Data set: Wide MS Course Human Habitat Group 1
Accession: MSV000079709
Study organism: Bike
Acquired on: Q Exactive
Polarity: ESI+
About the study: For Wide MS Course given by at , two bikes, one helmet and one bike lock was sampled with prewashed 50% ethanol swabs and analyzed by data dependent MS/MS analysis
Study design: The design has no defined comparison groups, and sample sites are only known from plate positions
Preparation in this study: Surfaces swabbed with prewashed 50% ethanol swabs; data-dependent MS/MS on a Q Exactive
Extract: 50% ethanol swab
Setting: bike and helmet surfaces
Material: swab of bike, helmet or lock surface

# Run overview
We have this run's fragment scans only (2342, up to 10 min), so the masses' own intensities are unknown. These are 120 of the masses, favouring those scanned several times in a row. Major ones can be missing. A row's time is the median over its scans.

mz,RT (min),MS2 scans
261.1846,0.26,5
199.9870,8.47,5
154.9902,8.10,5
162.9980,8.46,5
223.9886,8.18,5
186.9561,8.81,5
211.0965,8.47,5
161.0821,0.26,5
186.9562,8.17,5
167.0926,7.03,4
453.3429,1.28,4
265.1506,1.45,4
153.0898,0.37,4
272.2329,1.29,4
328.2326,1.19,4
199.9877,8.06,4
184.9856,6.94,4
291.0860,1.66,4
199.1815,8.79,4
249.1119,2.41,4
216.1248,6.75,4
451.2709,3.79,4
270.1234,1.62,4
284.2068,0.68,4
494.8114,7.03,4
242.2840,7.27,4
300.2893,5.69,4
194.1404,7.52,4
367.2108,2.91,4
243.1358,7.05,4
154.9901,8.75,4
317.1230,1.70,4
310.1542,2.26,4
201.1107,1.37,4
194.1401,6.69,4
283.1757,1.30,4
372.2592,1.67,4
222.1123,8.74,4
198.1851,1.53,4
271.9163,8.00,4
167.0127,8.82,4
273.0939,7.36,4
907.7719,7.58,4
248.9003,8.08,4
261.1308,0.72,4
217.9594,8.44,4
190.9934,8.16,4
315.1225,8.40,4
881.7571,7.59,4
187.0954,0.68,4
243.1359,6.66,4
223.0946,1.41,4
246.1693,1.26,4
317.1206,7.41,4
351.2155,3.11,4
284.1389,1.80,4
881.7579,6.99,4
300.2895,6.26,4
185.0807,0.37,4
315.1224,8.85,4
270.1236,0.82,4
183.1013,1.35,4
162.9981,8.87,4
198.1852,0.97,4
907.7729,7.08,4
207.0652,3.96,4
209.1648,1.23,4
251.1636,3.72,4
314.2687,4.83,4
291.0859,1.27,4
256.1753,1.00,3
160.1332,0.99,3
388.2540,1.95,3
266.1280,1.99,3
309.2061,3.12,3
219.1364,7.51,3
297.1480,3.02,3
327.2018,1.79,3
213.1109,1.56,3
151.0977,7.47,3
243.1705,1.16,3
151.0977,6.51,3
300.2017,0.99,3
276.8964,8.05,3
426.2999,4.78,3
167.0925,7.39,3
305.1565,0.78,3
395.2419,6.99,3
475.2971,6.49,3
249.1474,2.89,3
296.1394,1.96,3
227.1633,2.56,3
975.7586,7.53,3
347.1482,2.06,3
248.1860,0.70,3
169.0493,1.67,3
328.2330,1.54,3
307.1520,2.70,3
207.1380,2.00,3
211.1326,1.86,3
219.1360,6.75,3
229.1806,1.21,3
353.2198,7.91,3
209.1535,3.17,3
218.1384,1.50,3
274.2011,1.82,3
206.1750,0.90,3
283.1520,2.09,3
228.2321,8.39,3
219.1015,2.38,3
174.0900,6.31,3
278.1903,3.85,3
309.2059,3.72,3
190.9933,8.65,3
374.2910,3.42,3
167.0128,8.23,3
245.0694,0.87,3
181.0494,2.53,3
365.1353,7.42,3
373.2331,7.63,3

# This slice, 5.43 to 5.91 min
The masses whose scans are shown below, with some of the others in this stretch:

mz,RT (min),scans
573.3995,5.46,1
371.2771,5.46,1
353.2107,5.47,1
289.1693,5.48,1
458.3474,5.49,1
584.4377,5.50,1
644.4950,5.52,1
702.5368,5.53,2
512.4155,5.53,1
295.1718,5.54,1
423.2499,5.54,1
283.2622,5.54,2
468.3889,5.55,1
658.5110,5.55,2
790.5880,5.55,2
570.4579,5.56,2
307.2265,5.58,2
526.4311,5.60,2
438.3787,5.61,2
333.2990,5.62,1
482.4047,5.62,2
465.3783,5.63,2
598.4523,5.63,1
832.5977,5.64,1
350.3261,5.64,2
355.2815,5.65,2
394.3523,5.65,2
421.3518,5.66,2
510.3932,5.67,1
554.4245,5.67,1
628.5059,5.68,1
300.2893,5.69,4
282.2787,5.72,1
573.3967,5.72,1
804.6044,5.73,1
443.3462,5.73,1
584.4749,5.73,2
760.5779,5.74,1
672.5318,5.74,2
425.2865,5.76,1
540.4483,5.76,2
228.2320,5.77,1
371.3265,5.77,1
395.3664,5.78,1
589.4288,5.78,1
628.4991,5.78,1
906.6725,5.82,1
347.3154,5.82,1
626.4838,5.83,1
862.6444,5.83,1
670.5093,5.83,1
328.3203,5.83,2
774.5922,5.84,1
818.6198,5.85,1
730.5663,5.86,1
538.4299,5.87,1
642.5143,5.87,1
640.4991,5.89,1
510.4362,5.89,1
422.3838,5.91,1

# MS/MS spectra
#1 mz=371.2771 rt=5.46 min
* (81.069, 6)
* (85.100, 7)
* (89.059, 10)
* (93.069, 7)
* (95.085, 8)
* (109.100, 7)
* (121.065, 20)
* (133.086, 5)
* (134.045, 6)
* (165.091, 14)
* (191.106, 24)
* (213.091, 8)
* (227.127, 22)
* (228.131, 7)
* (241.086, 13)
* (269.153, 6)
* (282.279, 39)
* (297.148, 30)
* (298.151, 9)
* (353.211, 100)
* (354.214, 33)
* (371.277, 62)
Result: Fragments with one fitting formula: 133.086 C6H13O3+, 121.065 C8H9O+. No confident formula. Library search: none.

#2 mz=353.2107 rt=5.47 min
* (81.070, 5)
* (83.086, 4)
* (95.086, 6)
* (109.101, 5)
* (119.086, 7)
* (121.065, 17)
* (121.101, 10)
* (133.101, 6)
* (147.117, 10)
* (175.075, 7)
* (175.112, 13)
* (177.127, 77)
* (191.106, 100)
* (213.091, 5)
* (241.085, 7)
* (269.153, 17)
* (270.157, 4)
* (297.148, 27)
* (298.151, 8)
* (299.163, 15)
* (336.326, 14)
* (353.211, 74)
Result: Ion formula probably C23H29O3+.
Peaks: 353.211 C23H29O3+ (precursor); 299.163 C19H23O3+ loss of C4H6; 297.148 C19H21O3+ loss of C4H8; 269.153 C18H21O2+ loss of C5H8O; 241.085 C15H13O3+; 213.091 C14H13O2+; 191.106 C12H15O2+; 177.127 C12H17O+; 175.112 C12H15O+; 175.075 C11H11O2+; 147.117 C11H15+; 133.101 C10H13+; 121.065 C8H9O+; 119.086 C9H11+; 109.101 C8H13+; 95.086 C7H11+; 81.070 C6H9+

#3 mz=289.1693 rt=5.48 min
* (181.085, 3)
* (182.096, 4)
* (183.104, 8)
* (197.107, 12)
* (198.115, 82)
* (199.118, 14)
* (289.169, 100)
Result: [M+H]+ of C20H20N2; best candidate, uncertain: DTPD, Cc1ccccc1Nc1ccc(Nc2ccccc2C)cc1.
Structure candidates for C20H20N2 [M+H]+, most likely first: DTPD, Cc1ccccc1Nc1ccc(Nc2ccccc2C)cc1, p=68%; 1-N,4-N-bis(4-methylphenyl)benzene-1,4-diamine, Cc1ccc(Nc2ccc(Nc3ccc(C)cc3)cc2)cc1, p=8%; 1-N,4-N-bis(3-methylphenyl)benzene-1,4-diamine, Cc1cccc(Nc2ccc(Nc3cccc(C)c3)cc2)c1, p=3%; other, p=21%
Peaks: 289.169 C20H21N2+ (precursor); 198.115 C13H14N2+•; 197.107 C13H13N2+ loss of C7H8; 182.096 C13H12N+

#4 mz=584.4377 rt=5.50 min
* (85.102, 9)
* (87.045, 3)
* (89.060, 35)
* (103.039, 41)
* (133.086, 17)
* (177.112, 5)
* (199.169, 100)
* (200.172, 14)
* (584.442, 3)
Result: Ion formula probably C29H62NO10+.
Structure candidates for C29H58O10 [M+NH4]+, most likely first: CCCCCCCCCCCCCOCCOCCOCCOCCOCCOCCOCCOCC(=O)O, p=38%; other, p=62%
Peaks: 584.442 C29H62NO10+ (precursor); 199.169 C12H23O2+; 177.112 C8H17O4+; 133.086 C6H13O3+; 103.039 C4H7O3+; 89.060 C4H9O2+; 85.102 C6H13+

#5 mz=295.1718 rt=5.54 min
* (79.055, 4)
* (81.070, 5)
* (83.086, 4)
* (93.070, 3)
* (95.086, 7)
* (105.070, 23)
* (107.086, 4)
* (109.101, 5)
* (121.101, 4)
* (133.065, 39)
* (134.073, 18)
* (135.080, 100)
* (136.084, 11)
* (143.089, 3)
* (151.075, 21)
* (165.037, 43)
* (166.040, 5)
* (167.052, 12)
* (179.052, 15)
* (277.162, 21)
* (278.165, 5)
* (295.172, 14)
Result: Ion formula probably C17H27O2S+.
Peaks: 295.172 C17H27O2S+ (precursor); 277.162 C17H25OS+ loss of H2O; 179.052 C10H11OS+; 167.052 C9H11OS+; 165.037 C9H9OS+; 151.075 C9H11O2+; 135.080 C9H11O+; 134.073 C9H10O+•; 133.065 C9H9O+; 109.101 C8H13+; 107.086 C8H11+; 105.070 C8H9+; 95.086 C7H11+; 83.086 C6H11+; 81.070 C6H9+; 79.055 C6H7+

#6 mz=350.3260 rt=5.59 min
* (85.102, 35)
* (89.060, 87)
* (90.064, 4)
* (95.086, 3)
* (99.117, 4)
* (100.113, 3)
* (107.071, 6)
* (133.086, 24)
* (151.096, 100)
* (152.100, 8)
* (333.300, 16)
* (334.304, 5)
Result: Tentatively 2-[2-(2-tridecoxyethoxy)ethoxy]ethanol, CCCCCCCCCCCCCOCCOCCOCCO or a related isomer (C19H40O4, [M+NH4]+). Likely class: Organooxygen compounds.
Peaks: 333.300 C19H41O4+ loss of NH3; 151.096 C6H15O4+; 107.071 C4H11O3+; 85.102 C6H13+

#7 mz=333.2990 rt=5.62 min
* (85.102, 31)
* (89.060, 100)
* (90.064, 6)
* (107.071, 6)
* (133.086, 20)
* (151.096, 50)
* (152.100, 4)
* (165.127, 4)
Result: Appears at about the same time as scan 6, and together they fit one molecule, C19H40O4, as [M+NH4]+ there and [M+H]+ here. That would make the ion C19H41O4+.
Peaks: 151.096 C6H15O4+; 107.071 C4H11O3+; 85.102 C6H13+

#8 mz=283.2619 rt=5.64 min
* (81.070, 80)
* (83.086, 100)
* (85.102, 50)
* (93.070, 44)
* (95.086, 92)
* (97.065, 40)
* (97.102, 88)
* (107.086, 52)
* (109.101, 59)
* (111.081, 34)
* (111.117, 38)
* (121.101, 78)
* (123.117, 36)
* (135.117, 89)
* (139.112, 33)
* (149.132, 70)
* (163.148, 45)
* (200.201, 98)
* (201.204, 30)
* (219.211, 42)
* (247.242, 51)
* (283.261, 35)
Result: Ion formula C18H35O2+; adduct and structure open.
Peaks: 283.261 C18H35O2+ (precursor); 247.242 C18H31+ loss of 2 H2O; 219.211 C16H27+; 149.132 C11H17+; 139.112 C9H15O+; 135.117 C10H15+; 123.117 C9H15+; 111.117 C8H15+; 111.081 C7H11O+; 109.101 C8H13+; 107.086 C8H11+; 97.102 C7H13+; 97.065 C6H9O+; 95.086 C7H11+; 93.070 C7H9+; 85.102 C6H13+; 83.086 C6H11+; 81.070 C6H9+

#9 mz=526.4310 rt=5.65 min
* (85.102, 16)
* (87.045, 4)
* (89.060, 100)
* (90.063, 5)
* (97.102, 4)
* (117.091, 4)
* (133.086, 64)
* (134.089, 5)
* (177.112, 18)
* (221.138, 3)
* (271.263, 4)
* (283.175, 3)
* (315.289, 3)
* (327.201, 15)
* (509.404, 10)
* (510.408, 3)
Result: Likely formula C27H56O8 ([M+NH4]+, ion C27H60NO8+). Likely class: Organooxygen compounds.
Structure candidates for C27H56O8 [M+NH4]+, most likely first: CCCCCCCCCCCCCOCCOCCOCCOCCOCCOCCOCCO, p=19%; CCCCCCCCCCCC(C)OCCOCCOCCOCCOCCOCCOCCO (in silico), p=10%; other, p=71%
Peaks: 509.404 C27H57O8+ loss of NH3; 327.201 C14H31O8+; 85.102 C6H13+

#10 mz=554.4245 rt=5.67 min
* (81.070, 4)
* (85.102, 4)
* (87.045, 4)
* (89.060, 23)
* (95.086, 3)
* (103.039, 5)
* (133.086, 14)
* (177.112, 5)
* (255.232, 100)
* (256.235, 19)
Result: Fragments with one fitting formula: 133.086 C6H13O3+, 89.060 C4H9O2+. Tentative formulas, best first: C28H60NO9+, score 0.33. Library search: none.

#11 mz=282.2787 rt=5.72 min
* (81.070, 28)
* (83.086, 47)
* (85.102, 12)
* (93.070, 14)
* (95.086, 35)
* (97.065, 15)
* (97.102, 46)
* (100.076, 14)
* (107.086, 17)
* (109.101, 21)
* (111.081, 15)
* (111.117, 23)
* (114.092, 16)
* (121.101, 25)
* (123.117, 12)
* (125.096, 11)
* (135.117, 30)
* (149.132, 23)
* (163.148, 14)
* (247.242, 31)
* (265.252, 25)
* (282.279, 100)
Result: Ion formula C18H36NO+; adduct and structure open.
Peaks: 282.279 C18H36NO+ (precursor); 265.252 C18H33O+ loss of NH3; 247.242 C18H31+ loss of H2O + NH3; 149.132 C11H17+; 135.117 C10H15+; 125.096 C8H13O+; 123.117 C9H15+; 114.092 C6H12NO+; 111.117 C8H15+; 111.081 C7H11O+; 109.101 C8H13+; 107.086 C8H11+; 100.076 C5H10NO+; 97.102 C7H13+; 97.065 C6H9O+; 95.086 C7H11+; 93.070 C7H9+; 85.102 C6H13+; 83.086 C6H11+; 81.070 C6H9+

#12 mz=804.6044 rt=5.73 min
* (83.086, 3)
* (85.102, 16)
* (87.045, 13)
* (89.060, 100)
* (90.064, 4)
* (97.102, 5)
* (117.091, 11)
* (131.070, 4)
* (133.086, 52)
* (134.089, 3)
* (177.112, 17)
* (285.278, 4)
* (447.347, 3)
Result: Likely formula C40H82O14 ([M+NH4]+, ion C40H86NO14+). Likely class: Organooxygen compounds.
Structure candidates for C40H82O14 [M+NH4]+, most likely first: CCCCCCCCCCCCCCOCCOCCOCCOCCOCCOCCOCCOCCOCCOCCOCCOCCOCCO, p=49%; other, p=51%
Peaks: 285.278 C18H37O2+; 177.112 C8H17O4+; 133.086 C6H13O3+; 117.091 C6H13O2+; 97.102 C7H13+; 89.060 C4H9O2+; 87.045 C4H7O2+; 85.102 C6H13+

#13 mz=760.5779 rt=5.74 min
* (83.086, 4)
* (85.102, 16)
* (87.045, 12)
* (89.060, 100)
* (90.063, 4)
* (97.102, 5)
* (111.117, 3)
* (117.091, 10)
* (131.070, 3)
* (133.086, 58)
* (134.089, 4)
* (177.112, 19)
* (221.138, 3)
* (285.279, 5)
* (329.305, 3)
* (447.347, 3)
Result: Likely formula C38H78O13 ([M+NH4]+, ion C38H82NO13+).
Peaks: 285.279 C18H37O2+; 177.112 C8H17O4+; 133.086 C6H13O3+; 117.091 C6H13O2+; 97.102 C7H13+; 89.060 C4H9O2+; 87.045 C4H7O2+; 85.102 C6H13+; 83.086 C6H11+

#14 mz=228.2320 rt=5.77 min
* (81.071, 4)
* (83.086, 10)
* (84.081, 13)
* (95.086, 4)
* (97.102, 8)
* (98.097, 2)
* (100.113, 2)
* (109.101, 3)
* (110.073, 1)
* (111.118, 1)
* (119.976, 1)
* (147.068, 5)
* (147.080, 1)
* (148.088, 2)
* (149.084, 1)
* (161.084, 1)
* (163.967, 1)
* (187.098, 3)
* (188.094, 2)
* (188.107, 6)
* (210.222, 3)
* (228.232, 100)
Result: Likely formula C14H29NO ([M+H]+, ion C14H30NO+).
Structure candidates for C14H29NO [M+H]+, most likely first: N-tetradecylidenehydroxylamine, CCCCCCCCCCCCCC=NO, p=19%; other, p=81%
Peaks: 228.232 C14H30NO+ (precursor); 210.222 C14H28N+ loss of H2O; 109.101 C8H13+; 98.097 C6H12N+; 97.102 C7H13+; 95.086 C7H11+; 84.081 C5H10N+; 83.086 C6H11+; 81.071 C6H9+

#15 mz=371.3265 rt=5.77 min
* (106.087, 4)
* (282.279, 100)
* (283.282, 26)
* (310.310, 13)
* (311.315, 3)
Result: Ion formula C21H43N2O3+; adduct and structure open.
Peaks: 310.310 C20H40NO+ loss of CH3NO2; 282.279 C18H36NO+ loss of C3H7NO2; 106.087 C4H12NO2+

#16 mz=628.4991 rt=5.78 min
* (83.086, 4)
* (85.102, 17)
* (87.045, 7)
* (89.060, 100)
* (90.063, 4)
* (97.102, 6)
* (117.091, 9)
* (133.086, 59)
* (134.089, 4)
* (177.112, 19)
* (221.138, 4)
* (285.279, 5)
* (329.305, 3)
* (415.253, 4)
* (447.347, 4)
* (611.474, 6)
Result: Level 3: related to the [M+NH4]+ ion of Polidocanol, CCCCCCCCCCCCOCCOCCOCCOCCOCCOCCOCCOCCOCCO, with +C2H4 (+28.0313 Da). Ion C32H70NO10+, neutral C32H66O10. Probably C2H4 more (chain two carbons longer, or two methyls); the site is not known. Treat the relationship as a lead only.
Peaks: 611.474 C32H67O10+ loss of NH3; 415.253 C18H39O10+; 329.305 C20H41O3+; 285.279 C18H37O2+; 221.138 C10H21O5+; 177.112 C8H17O4+; 133.086 C6H13O3+; 117.091 C6H13O2+; 97.102 C7H13+; 89.060 C4H9O2+; 87.045 C4H7O2+; 85.102 C6H13+; 83.086 C6H11+

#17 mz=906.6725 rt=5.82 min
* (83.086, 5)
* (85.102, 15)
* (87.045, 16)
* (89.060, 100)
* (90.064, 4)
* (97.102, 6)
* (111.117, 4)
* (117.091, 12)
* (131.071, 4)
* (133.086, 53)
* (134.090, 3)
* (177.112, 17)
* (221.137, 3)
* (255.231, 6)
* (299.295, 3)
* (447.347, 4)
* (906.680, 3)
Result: Likely formula C45H92O16 ([M+NH4]+, ion C45H96NO16+).
Structure candidates for C45H92O16 [M+NH4]+, most likely first: CCCCCCCCCCCCCCCOCCOCCOCCOCCOCCOCCOCCOCCOCCOCCOCCOCCOCCOCCOCCO, p=22%; other, p=78%
Peaks: 906.680 C45H96NO16+ (precursor); 255.231 C16H31O2+; 177.112 C8H17O4+; 133.086 C6H13O3+; 131.071 C6H11O3+; 117.091 C6H13O2+; 111.117 C8H15+; 97.102 C7H13+; 89.060 C4H9O2+; 87.045 C4H7O2+; 85.102 C6H13+; 83.086 C6H11+

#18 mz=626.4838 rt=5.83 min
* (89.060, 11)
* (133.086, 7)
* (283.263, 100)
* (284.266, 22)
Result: [M+NH4]+ of C32H64O10; probably CCCCCCCCCCCCCCCC(=O)OCCOCCOCCOCCOCCOCCOCCOCCO or a near isomer.
Peaks: 283.263 C18H35O2+; 133.086 C6H13O3+; 89.060 C4H9O2+

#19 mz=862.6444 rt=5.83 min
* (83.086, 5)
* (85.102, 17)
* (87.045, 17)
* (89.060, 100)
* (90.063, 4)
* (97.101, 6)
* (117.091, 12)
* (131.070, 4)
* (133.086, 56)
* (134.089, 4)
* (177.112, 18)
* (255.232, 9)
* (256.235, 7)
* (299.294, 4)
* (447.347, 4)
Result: Likely formula C43H88O15 ([M+NH4]+, ion C43H92NO15+).
Peaks: 255.232 C16H31O2+; 177.112 C8H17O4+; 133.086 C6H13O3+; 131.070 C6H11O3+; 117.091 C6H13O2+; 97.101 C7H13+; 89.060 C4H9O2+; 87.045 C4H7O2+; 85.102 C6H13+; 83.086 C6H11+

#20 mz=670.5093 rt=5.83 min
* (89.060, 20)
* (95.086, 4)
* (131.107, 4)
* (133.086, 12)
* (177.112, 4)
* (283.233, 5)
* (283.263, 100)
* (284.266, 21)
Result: Tentatively CCCCCCCCCCCCCCCC(=O)OCCOCCOCCOCCOCCOCCOCCOCCOCCO or a related isomer (C34H68O11, [M+NH4]+).
Structure candidates for C34H68O11 [M+NH4]+, most likely first: CCCCCCCCCCCCCCCC(=O)OCCOCCOCCOCCOCCOCCOCCOCCOCCO, p=38%; other, p=62%
Peaks: 283.263 C18H35O2+; 133.086 C6H13O3+; 89.060 C4H9O2+

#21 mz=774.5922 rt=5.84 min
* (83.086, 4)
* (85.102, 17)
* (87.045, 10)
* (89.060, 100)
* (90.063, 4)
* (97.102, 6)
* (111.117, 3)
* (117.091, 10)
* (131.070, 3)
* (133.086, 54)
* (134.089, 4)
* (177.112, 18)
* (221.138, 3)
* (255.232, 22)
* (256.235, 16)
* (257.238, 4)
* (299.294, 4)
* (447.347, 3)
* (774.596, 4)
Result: Likely formula C39H80O13 ([M+NH4]+, ion C39H84NO13+).
Structure candidates for C39H80O13 [M+NH4]+, most likely first: CCCCCCCCCCCCCCCOCCOCCOCCOCCOCCOCCOCCOCCOCCOCCOCCOCCO, p=49%; other, p=51%
Peaks: 774.596 C39H84NO13+ (precursor); 299.294 C19H39O2+; 255.232 C16H31O2+; 177.112 C8H17O4+; 133.086 C6H13O3+; 117.091 C6H13O2+; 97.102 C7H13+; 89.060 C4H9O2+; 87.045 C4H7O2+; 85.102 C6H13+; 83.086 C6H11+

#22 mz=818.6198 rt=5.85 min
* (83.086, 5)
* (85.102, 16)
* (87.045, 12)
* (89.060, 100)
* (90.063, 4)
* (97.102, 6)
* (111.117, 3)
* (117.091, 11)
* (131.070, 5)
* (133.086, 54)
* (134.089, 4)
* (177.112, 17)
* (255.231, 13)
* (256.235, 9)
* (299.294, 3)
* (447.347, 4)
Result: Likely formula C41H84O14 ([M+NH4]+, ion C41H88NO14+).
Structure candidates for C41H84O14 [M+NH4]+, most likely first: CCCCCCCCCCCCCCCOCCOCCOCCOCCOCCOCCOCCOCCOCCOCCOCCOCCOCCO, p=50%; other, p=50%
Peaks: 255.231 C16H31O2+; 177.112 C8H17O4+; 133.086 C6H13O3+; 131.070 C6H11O3+; 117.091 C6H13O2+; 97.102 C7H13+; 89.060 C4H9O2+; 87.045 C4H7O2+; 85.102 C6H13+; 83.086 C6H11+

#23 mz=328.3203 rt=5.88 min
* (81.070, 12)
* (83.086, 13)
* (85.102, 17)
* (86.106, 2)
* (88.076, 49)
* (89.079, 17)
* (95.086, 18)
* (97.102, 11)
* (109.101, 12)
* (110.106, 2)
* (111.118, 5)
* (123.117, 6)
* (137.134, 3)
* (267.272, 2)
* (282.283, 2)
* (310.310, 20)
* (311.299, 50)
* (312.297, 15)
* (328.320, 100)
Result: Ion formula C20H42NO2+; adduct and structure open.
Peaks: 328.320 C20H42NO2+ (precursor); 310.310 C20H40NO+ loss of H2O; 123.117 C9H15+; 109.101 C8H13+; 97.102 C7H13+; 95.086 C7H11+; 88.076 C4H10NO+; 85.102 C6H13+; 83.086 C6H11+; 81.070 C6H9+

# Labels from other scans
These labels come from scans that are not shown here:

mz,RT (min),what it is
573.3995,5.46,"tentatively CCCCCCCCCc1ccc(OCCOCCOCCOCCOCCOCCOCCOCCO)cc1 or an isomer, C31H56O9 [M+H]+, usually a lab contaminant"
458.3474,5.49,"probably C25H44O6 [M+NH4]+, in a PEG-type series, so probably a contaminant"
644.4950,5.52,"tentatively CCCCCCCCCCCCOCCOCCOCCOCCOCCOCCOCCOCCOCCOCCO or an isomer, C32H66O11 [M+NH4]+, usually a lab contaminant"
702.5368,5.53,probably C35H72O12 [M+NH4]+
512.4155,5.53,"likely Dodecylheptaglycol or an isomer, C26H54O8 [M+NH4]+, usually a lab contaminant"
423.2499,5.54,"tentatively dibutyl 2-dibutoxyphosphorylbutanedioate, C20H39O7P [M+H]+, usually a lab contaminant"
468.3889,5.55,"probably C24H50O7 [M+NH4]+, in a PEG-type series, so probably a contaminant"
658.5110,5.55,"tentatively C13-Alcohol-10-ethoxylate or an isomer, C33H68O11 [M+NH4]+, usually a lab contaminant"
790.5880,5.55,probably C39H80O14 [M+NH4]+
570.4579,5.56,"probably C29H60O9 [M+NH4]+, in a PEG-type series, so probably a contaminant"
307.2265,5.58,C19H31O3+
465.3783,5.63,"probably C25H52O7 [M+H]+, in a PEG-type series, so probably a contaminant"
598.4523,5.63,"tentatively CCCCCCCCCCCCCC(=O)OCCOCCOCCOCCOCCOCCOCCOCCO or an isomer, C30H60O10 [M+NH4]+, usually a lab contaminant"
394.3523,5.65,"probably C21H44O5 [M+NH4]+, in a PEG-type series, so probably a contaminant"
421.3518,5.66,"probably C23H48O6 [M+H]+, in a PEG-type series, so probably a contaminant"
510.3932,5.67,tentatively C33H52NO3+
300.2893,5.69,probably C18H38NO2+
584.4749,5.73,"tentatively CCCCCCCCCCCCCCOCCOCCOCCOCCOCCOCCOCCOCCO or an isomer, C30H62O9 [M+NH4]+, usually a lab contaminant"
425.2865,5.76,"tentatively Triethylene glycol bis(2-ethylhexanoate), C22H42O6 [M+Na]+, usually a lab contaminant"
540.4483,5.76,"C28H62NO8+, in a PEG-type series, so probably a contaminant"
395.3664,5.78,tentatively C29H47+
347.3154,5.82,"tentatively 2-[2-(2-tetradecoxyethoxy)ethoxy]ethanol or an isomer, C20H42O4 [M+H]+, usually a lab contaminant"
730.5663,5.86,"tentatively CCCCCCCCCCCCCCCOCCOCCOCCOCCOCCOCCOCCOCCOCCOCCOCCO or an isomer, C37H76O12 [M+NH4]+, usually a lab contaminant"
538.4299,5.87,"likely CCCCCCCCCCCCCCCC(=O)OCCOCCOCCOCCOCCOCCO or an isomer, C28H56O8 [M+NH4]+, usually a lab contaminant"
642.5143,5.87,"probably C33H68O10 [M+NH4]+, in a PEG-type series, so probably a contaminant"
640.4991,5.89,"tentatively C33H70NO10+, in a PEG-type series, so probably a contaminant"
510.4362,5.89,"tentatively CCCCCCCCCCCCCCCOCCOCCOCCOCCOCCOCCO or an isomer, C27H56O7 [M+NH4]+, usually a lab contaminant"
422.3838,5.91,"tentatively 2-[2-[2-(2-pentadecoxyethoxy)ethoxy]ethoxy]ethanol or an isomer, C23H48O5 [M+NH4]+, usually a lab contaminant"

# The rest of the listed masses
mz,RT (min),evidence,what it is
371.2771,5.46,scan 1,unlabelled
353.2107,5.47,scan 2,tentatively C23H29O3+
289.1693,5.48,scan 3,"tentatively DTPD, C20H20N2 [M+H]+, usually a lab contaminant"
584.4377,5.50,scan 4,tentatively C29H62NO10+
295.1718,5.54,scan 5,tentatively C17H27O2S+
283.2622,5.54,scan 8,C18H35O2+
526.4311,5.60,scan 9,"probably C27H56O8 [M+NH4]+, in a PEG-type series, so probably a contaminant"
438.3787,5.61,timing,"probably [M+NH4]+ of the molecule that gives 421.3518 (C23H48O6), in a PEG-type series, so probably a contaminant"
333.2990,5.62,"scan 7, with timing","probably [M+H]+ of the molecule that gives 350.3261 (tentatively 2-[2-(2-tridecoxyethoxy)ethoxy]ethanol or an isomer), usually a lab contaminant"
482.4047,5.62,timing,"probably [M+NH4]+ of the molecule that gives 465.3783 (C25H52O7), in a PEG-type series, so probably a contaminant"
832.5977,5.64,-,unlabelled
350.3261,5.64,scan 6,"tentatively 2-[2-(2-tridecoxyethoxy)ethoxy]ethanol or an isomer, C19H40O4 [M+NH4]+, usually a lab contaminant"
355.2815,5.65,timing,"probably [M+Na]+ of the molecule that gives 350.3261 (tentatively 2-[2-(2-tridecoxyethoxy)ethoxy]ethanol or an isomer), usually a lab contaminant"
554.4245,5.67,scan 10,unlabelled
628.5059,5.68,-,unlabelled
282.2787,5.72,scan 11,C18H36NO+
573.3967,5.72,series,"likely an ethoxylated polymer, one of a series with steps of C2H4O"
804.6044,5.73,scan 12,probably C40H82O14 [M+NH4]+
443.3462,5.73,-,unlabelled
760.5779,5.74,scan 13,probably C38H78O13 [M+NH4]+
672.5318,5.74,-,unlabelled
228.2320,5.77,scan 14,probably C14H29NO [M+H]+
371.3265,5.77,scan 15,C21H43N2O3+
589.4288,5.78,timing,"probably [M+Na]+ of the molecule that gives 584.4749 (tentatively CCCCCCCCCCCCCCOCCOCCOCCOCCOCCOCCOCCOCCO or an isomer), usually a lab contaminant"
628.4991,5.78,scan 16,"probably C32H66O10 [M+NH4]+, in a PEG-type series, so probably a contaminant"
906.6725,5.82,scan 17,"probably C45H92O16 [M+NH4]+, in a PEG-type series, so probably a contaminant"
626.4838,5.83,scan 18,"likely CCCCCCCCCCCCCCCC(=O)OCCOCCOCCOCCOCCOCCOCCOCCO or an isomer, C32H64O10 [M+NH4]+, usually a lab contaminant"
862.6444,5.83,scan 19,"probably C43H88O15 [M+NH4]+, in a PEG-type series, so probably a contaminant"
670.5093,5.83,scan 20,"tentatively CCCCCCCCCCCCCCCC(=O)OCCOCCOCCOCCOCCOCCOCCOCCOCCO or an isomer, C34H68O11 [M+NH4]+, usually a lab contaminant"
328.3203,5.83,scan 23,C20H42NO2+
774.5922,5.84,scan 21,"probably C39H80O13 [M+NH4]+, in a PEG-type series, so probably a contaminant"
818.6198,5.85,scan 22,"probably C41H84O14 [M+NH4]+, in a PEG-type series, so probably a contaminant"

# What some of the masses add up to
- At 5.63 min, 2 masses probably come from one molecule, C25H52O7, in a PEG-type series, so probably a contaminant: 465.3783 [M+H]+ and 482.4047 [M+NH4]+.
- At 5.64 min, 3 masses probably come from one molecule, tentatively 2-[2-(2-tridecoxyethoxy)ethoxy]ethanol or an isomer (C19H40O4), usually a lab contaminant: 350.3261 [M+NH4]+, 333.2990 [M+H]+ and 355.2815 [M+Na]+.
- At 5.66 min, 2 masses probably come from one molecule, C23H48O6, in a PEG-type series, so probably a contaminant: 421.3518 [M+H]+ and 438.3787 [M+NH4]+.
- At 5.73 min, 2 masses probably come from one molecule, tentatively CCCCCCCCCCCCCCOCCOCCOCCOCCOCCOCCOCCOCCO or an isomer (C30H62O9), usually a lab contaminant: 584.4749 [M+NH4]+ and 589.4288 [M+Na]+.